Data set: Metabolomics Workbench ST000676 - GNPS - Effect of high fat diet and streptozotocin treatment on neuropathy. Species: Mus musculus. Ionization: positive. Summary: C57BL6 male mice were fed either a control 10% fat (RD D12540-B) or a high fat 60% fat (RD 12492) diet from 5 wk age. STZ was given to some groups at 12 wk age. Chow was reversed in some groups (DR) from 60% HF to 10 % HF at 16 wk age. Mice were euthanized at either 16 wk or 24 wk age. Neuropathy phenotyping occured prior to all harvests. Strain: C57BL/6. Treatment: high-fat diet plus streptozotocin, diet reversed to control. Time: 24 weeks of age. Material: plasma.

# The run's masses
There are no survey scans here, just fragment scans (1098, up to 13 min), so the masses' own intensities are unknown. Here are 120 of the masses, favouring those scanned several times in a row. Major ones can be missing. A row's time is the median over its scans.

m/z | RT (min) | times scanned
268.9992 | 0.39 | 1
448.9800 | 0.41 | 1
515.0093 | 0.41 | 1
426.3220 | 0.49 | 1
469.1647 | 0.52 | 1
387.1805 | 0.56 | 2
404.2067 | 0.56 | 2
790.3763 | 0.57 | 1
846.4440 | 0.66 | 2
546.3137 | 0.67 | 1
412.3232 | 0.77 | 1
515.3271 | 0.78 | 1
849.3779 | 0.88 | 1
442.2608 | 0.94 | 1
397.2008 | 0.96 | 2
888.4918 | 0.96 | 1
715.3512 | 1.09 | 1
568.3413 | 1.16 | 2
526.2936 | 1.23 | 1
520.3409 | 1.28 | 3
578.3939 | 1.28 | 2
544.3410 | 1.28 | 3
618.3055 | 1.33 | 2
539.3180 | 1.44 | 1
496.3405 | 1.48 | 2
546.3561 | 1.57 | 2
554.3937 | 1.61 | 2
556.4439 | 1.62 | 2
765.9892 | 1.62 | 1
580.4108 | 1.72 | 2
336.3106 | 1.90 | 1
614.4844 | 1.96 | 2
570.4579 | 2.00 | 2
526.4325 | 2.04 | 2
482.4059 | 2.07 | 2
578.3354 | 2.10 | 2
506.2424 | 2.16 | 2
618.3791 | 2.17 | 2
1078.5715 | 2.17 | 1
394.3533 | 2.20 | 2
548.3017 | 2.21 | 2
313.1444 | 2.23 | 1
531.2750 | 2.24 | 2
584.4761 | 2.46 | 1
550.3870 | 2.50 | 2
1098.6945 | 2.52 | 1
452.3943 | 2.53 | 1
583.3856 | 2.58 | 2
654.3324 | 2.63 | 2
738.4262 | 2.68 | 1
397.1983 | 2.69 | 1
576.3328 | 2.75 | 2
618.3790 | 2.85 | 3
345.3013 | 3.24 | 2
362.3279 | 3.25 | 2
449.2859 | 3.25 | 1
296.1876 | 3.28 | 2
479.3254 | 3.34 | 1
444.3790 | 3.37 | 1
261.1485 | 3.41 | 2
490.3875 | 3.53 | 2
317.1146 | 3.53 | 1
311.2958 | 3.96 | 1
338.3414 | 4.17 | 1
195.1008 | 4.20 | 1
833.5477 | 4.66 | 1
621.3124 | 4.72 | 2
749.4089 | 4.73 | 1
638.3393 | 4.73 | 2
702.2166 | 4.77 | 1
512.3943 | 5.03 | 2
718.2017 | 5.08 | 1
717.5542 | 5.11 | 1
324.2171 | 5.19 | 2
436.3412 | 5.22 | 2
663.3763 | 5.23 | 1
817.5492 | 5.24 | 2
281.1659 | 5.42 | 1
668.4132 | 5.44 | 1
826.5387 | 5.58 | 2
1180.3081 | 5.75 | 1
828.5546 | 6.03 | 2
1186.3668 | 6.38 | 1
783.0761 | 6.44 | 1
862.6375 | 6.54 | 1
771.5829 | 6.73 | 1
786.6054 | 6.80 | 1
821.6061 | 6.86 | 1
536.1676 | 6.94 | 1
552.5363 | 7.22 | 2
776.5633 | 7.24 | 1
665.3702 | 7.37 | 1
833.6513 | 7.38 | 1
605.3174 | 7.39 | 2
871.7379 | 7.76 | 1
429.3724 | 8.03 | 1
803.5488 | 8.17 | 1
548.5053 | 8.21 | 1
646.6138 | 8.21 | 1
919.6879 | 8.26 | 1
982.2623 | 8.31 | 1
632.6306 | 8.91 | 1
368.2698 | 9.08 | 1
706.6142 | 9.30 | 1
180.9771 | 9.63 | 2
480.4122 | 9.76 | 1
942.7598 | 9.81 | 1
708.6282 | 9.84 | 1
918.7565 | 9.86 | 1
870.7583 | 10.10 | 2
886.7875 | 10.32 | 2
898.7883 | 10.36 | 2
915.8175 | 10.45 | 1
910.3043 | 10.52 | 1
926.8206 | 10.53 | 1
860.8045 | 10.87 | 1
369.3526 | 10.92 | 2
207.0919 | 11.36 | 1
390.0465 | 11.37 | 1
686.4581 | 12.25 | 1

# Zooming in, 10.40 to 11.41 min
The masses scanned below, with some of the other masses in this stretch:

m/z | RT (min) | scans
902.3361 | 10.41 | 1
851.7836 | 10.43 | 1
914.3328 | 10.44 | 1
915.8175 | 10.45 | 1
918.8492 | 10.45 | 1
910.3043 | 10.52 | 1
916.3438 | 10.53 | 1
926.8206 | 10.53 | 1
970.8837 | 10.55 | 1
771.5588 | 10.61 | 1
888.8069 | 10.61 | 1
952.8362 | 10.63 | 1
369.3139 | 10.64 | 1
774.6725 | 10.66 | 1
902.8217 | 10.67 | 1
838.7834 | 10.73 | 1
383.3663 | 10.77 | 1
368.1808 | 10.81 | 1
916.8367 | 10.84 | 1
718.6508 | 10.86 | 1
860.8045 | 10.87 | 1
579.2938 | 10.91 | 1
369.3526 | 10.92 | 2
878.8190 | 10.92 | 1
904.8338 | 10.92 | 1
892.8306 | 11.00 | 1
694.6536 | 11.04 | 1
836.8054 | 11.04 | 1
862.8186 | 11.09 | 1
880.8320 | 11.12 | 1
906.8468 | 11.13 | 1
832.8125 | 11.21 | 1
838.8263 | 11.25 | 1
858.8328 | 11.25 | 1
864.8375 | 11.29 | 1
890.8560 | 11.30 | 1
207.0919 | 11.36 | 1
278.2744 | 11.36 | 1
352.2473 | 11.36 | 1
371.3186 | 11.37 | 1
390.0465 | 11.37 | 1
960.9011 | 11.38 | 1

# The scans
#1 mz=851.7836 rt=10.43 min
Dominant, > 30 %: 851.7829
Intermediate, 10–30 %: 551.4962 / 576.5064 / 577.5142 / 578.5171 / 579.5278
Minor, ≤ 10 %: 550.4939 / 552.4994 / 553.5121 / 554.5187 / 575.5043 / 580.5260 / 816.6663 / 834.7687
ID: Best ion formula, uncertain: C52H103N2O6+. This ion alone may not settle the call. Estimated probability 0.67.
Peak assignments:
m/z 552.4994 C34H66NO4+
m/z 578.5171 C36H68NO4+
m/z 580.5260 C36H70NO4+
m/z 851.7829 C52H103N2O6+ precursor

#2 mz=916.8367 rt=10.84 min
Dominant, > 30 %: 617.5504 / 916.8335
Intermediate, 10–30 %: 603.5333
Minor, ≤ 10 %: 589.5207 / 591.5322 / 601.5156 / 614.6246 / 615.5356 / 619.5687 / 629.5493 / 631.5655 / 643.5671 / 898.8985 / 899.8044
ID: [M+NH4]+ of TG 55:3, C58H106O6 (rule-based lipid annotation).
Peak assignments:
m/z 589.5207 C38H69O4+
m/z 591.5322 C38H71O4+
m/z 601.5156 C39H69O4+
m/z 603.5333 C39H71O4+
m/z 614.6246 C42H80NO+
m/z 615.5356 C40H71O4+
m/z 617.5504 C40H73O4+
m/z 619.5687 C40H75O4+
m/z 629.5493 C41H73O4+
m/z 631.5655 C41H75O4+
m/z 643.5671 C42H75O4+
m/z 899.8044 C58H107O6+ (NH3 lost)
m/z 916.8335 C58H110NO6+ precursor

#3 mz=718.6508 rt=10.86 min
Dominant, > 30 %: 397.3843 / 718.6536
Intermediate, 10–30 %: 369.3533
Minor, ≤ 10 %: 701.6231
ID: The ion is C49H84NO2+. Estimated probability 1.00. Likely class: Steroids and steroid derivatives.
Peak assignments:
m/z 369.3533 C27H45+
m/z 397.3843 C29H49+
m/z 718.6536 C49H84NO2+ precursor

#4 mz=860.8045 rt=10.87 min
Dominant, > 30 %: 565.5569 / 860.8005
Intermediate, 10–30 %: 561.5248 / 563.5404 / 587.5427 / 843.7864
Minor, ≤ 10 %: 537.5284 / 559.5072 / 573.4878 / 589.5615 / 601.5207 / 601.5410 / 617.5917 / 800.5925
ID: C55H106NO5+; most likely C55H102O5 as [M+NH4]+. No structure assigned. Estimated probability 0.95. Likely class: Glycerolipids.
Peak assignments:
m/z 559.5072 C37H67O3+
m/z 561.5248 C37H69O3+
m/z 563.5404 C37H71O3+
m/z 565.5569 C37H73O3+
m/z 587.5427 C39H71O3+
m/z 860.8005 C55H106NO5+ precursor

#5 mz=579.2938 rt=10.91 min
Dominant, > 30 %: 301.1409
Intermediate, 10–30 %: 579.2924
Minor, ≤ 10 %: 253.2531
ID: The ion is C32H44NaO8+. Estimated probability 0.91.
Peak assignments:
m/z 253.2531 C17H33O+
m/z 579.2924 C32H44NaO8+ precursor

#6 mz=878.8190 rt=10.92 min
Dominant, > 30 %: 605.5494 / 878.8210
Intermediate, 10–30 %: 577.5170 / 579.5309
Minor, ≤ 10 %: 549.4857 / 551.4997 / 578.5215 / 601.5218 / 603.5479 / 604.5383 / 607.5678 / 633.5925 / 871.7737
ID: [M+NH4]+ of TG 52:1, C55H104O6 (rule-based lipid annotation).
Peak assignments:
m/z 549.4857 C35H65O4+
m/z 551.4997 C35H67O4+
m/z 577.5170 C37H69O4+
m/z 579.5309 C37H71O4+
m/z 605.5494 C39H73O4+
m/z 607.5678 C39H75O4+
m/z 878.8210 C55H108NO6+ precursor

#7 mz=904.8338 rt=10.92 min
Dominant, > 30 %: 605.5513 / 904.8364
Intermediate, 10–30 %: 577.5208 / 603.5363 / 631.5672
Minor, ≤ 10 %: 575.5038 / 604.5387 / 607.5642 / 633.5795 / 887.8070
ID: Level 3: TG 54:2 | C57H106O6 | [M+NH4]+. Sum composition; the individual chains are not resolved.
Peak assignments:
m/z 575.5038 C37H67O4+
m/z 577.5208 C37H69O4+
m/z 603.5363 C39H71O4+
m/z 605.5513 C39H73O4+
m/z 607.5642 C39H75O4+
m/z 631.5672 C41H75O4+
m/z 633.5795 C41H77O4+
m/z 887.8070 C57H107O6+ (NH3 lost)
m/z 904.8364 C57H110NO6+ precursor

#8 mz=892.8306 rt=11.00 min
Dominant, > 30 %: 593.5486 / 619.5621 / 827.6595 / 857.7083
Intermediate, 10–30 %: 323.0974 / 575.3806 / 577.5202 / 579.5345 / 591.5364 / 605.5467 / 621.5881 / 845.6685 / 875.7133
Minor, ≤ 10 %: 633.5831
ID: Level 3: TG 53:1 | C56H106O6 | [M+NH4]+.
Peak assignments:
m/z 577.5202 C37H69O4+
m/z 579.5345 C37H71O4+
m/z 591.5364 C38H71O4+
m/z 593.5486 C38H73O4+
m/z 605.5467 C39H73O4+
m/z 619.5621 C40H75O4+
m/z 633.5831 C41H77O4+

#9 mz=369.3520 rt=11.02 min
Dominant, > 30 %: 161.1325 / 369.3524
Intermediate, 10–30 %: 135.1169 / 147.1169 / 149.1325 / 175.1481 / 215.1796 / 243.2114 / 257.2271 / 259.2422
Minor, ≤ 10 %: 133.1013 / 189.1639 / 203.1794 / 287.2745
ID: The ion is C27H45+. Estimated probability 1.00. Likely class: Steroids and steroid derivatives.
Peak assignments:
m/z 133.1013 C10H13+
m/z 135.1169 C10H15+
m/z 147.1169 C11H15+
m/z 149.1325 C11H17+
m/z 161.1325 C12H17+
m/z 175.1481 C13H19+
m/z 189.1639 C14H21+
m/z 203.1794 C15H23+
m/z 215.1796 C16H23+
m/z 243.2114 C18H27+
m/z 257.2271 C19H29+
m/z 259.2422 C19H31+
m/z 287.2745 C21H35+ (C6H10 lost)
m/z 369.3524 C27H45+ precursor

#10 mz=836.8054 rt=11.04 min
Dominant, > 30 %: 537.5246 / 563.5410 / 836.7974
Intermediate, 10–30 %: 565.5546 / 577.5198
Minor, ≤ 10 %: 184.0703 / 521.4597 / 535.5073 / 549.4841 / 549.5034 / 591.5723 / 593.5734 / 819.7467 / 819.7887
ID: Level 3: C53H102O5 | [M+NH4]+ | TG O-50:1 or isomer.
Peak assignments:
m/z 535.5073 C35H67O3+
m/z 537.5246 C35H69O3+
m/z 563.5410 C37H71O3+
m/z 565.5546 C37H73O3+
m/z 836.7974 C53H106NO5+ precursor

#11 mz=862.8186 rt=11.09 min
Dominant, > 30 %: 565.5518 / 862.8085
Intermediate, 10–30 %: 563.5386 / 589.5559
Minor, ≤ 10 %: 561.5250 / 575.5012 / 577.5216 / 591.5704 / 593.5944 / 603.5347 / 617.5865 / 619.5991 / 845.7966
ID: C55H104O5, [M+NH4]+: TG O-52:2 or an isomer (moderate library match). Belongs to ether triacylglycerol.
Peak assignments:
m/z 565.5518 C37H73O3+
m/z 589.5559 C39H73O3+
m/z 591.5704 C39H75O3+

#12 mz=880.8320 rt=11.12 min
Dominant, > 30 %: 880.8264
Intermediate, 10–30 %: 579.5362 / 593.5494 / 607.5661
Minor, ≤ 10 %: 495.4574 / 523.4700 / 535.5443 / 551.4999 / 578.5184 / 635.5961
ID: Lipid: TG 52:0 (C55H106O6, [M+NH4]+).
Peak assignments:
m/z 535.5443 C36H71O2+
m/z 551.4999 C35H67O4+
m/z 579.5362 C37H71O4+
m/z 593.5494 C38H73O4+
m/z 607.5661 C39H75O4+
m/z 635.5961 C41H79O4+
m/z 880.8264 C55H110NO6+ precursor

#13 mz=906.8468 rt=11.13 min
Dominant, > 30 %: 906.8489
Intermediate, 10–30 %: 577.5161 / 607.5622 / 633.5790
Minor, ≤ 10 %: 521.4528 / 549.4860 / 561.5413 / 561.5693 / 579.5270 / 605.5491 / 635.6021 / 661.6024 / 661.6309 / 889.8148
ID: Lipid: TG 54:1 (C57H108O6, [M+NH4]+). Sum composition; the individual chains are not resolved.
Peak assignments:
m/z 549.4860 C35H65O4+
m/z 577.5161 C37H69O4+
m/z 605.5491 C39H73O4+
m/z 607.5622 C39H75O4+
m/z 633.5790 C41H77O4+
m/z 906.8489 C57H112NO6+ precursor

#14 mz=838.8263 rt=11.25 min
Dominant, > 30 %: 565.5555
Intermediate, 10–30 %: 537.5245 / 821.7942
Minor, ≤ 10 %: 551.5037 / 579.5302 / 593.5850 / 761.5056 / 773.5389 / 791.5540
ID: Best ion formula, uncertain: C53H108NO5+.
Peak assignments:
m/z 537.5245 C35H69O3+
m/z 565.5555 C37H73O3+
m/z 593.5850 C39H77O3+
m/z 821.7942 C53H105O5+ (NH3 lost)

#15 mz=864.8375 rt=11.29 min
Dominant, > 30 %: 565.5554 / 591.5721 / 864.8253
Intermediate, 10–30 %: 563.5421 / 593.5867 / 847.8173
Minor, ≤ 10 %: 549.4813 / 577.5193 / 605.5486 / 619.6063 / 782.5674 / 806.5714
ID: Best ion formula, uncertain: C55H110NO5+.
Peak assignments:
m/z 563.5421 C37H71O3+
m/z 565.5554 C37H73O3+
m/z 591.5721 C39H75O3+
m/z 593.5867 C39H77O3+

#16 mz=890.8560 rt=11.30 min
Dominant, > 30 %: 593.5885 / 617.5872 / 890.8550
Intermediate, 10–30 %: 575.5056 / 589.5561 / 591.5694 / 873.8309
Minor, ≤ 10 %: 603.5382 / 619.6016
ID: Best ion formula, uncertain: C57H112NO5+.
Peak assignments:
m/z 589.5561 C39H73O3+
m/z 591.5694 C39H75O3+
m/z 593.5885 C39H77O3+
m/z 617.5872 C41H77O3+
m/z 619.6016 C41H79O3+
m/z 873.8309 C57H109O5+ (NH3 lost)
m/z 890.8550 C57H112NO5+ precursor

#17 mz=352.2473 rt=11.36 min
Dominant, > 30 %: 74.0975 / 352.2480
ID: The ion is C20H34NO4+. Estimated probability 0.95.
Peak assignments:
m/z 74.0975 C4H12N+
m/z 352.2480 C20H34NO4+ precursor

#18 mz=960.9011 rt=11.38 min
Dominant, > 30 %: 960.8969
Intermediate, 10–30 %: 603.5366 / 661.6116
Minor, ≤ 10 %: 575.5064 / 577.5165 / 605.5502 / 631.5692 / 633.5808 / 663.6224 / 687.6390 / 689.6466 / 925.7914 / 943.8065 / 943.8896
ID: Lipid: TG 58:2 (C61H114O6, [M+NH4]+).
Peak assignments:
m/z 575.5064 C37H67O4+
m/z 577.5165 C37H69O4+
m/z 603.5366 C39H71O4+
m/z 605.5502 C39H73O4+
m/z 631.5692 C41H75O4+
m/z 633.5808 C41H77O4+
m/z 661.6116 C43H81O4+
m/z 689.6466 C45H85O4+
m/z 960.8969 C61H118NO6+ precursor

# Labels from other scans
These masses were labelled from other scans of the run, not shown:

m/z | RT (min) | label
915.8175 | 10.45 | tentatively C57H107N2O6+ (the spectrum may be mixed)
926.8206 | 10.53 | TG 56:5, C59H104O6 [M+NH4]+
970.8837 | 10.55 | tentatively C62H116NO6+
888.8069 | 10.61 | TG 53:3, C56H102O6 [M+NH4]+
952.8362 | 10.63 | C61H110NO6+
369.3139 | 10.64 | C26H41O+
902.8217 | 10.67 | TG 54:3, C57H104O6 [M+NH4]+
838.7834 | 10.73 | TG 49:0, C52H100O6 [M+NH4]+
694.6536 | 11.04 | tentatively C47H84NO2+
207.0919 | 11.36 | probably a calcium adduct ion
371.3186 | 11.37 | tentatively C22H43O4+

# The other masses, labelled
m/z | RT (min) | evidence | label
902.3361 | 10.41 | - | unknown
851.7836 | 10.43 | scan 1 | tentatively C52H103N2O6+
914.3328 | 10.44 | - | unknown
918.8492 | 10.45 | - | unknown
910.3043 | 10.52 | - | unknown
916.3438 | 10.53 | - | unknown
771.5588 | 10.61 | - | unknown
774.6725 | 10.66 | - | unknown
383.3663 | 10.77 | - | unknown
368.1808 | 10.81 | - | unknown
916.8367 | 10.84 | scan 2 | TG 55:3, C58H106O6 [M+NH4]+
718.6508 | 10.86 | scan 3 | C49H84NO2+
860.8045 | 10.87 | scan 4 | probably C55H102O5 [M+NH4]+
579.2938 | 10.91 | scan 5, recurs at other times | C32H44NaO8+ (perhaps background, or a peak's tail)
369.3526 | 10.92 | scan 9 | C27H45+
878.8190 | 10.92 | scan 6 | TG 52:1, C55H104O6 [M+NH4]+
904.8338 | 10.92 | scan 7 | TG 54:2, C57H106O6 [M+NH4]+
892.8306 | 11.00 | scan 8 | TG 53:1, C56H106O6 [M+NH4]+
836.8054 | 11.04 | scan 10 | tentatively TG O-50:1 or an isomer, C53H102O5 [M+NH4]+
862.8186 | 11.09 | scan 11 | tentatively TG O-52:2 or an isomer, C55H104O5 [M+NH4]+
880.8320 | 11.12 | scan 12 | TG 52:0, C55H106O6 [M+NH4]+
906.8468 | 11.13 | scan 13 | TG 54:1, C57H108O6 [M+NH4]+
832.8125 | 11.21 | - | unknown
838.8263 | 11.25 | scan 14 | tentatively C53H108NO5+
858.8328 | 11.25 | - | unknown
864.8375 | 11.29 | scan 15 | tentatively C55H110NO5+
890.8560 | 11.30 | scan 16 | tentatively C57H112NO5+
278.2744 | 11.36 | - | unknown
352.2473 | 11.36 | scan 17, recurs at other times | C20H34NO4+ (perhaps background, or a peak's tail)
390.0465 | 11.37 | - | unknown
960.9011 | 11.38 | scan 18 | TG 58:2, C61H114O6 [M+NH4]+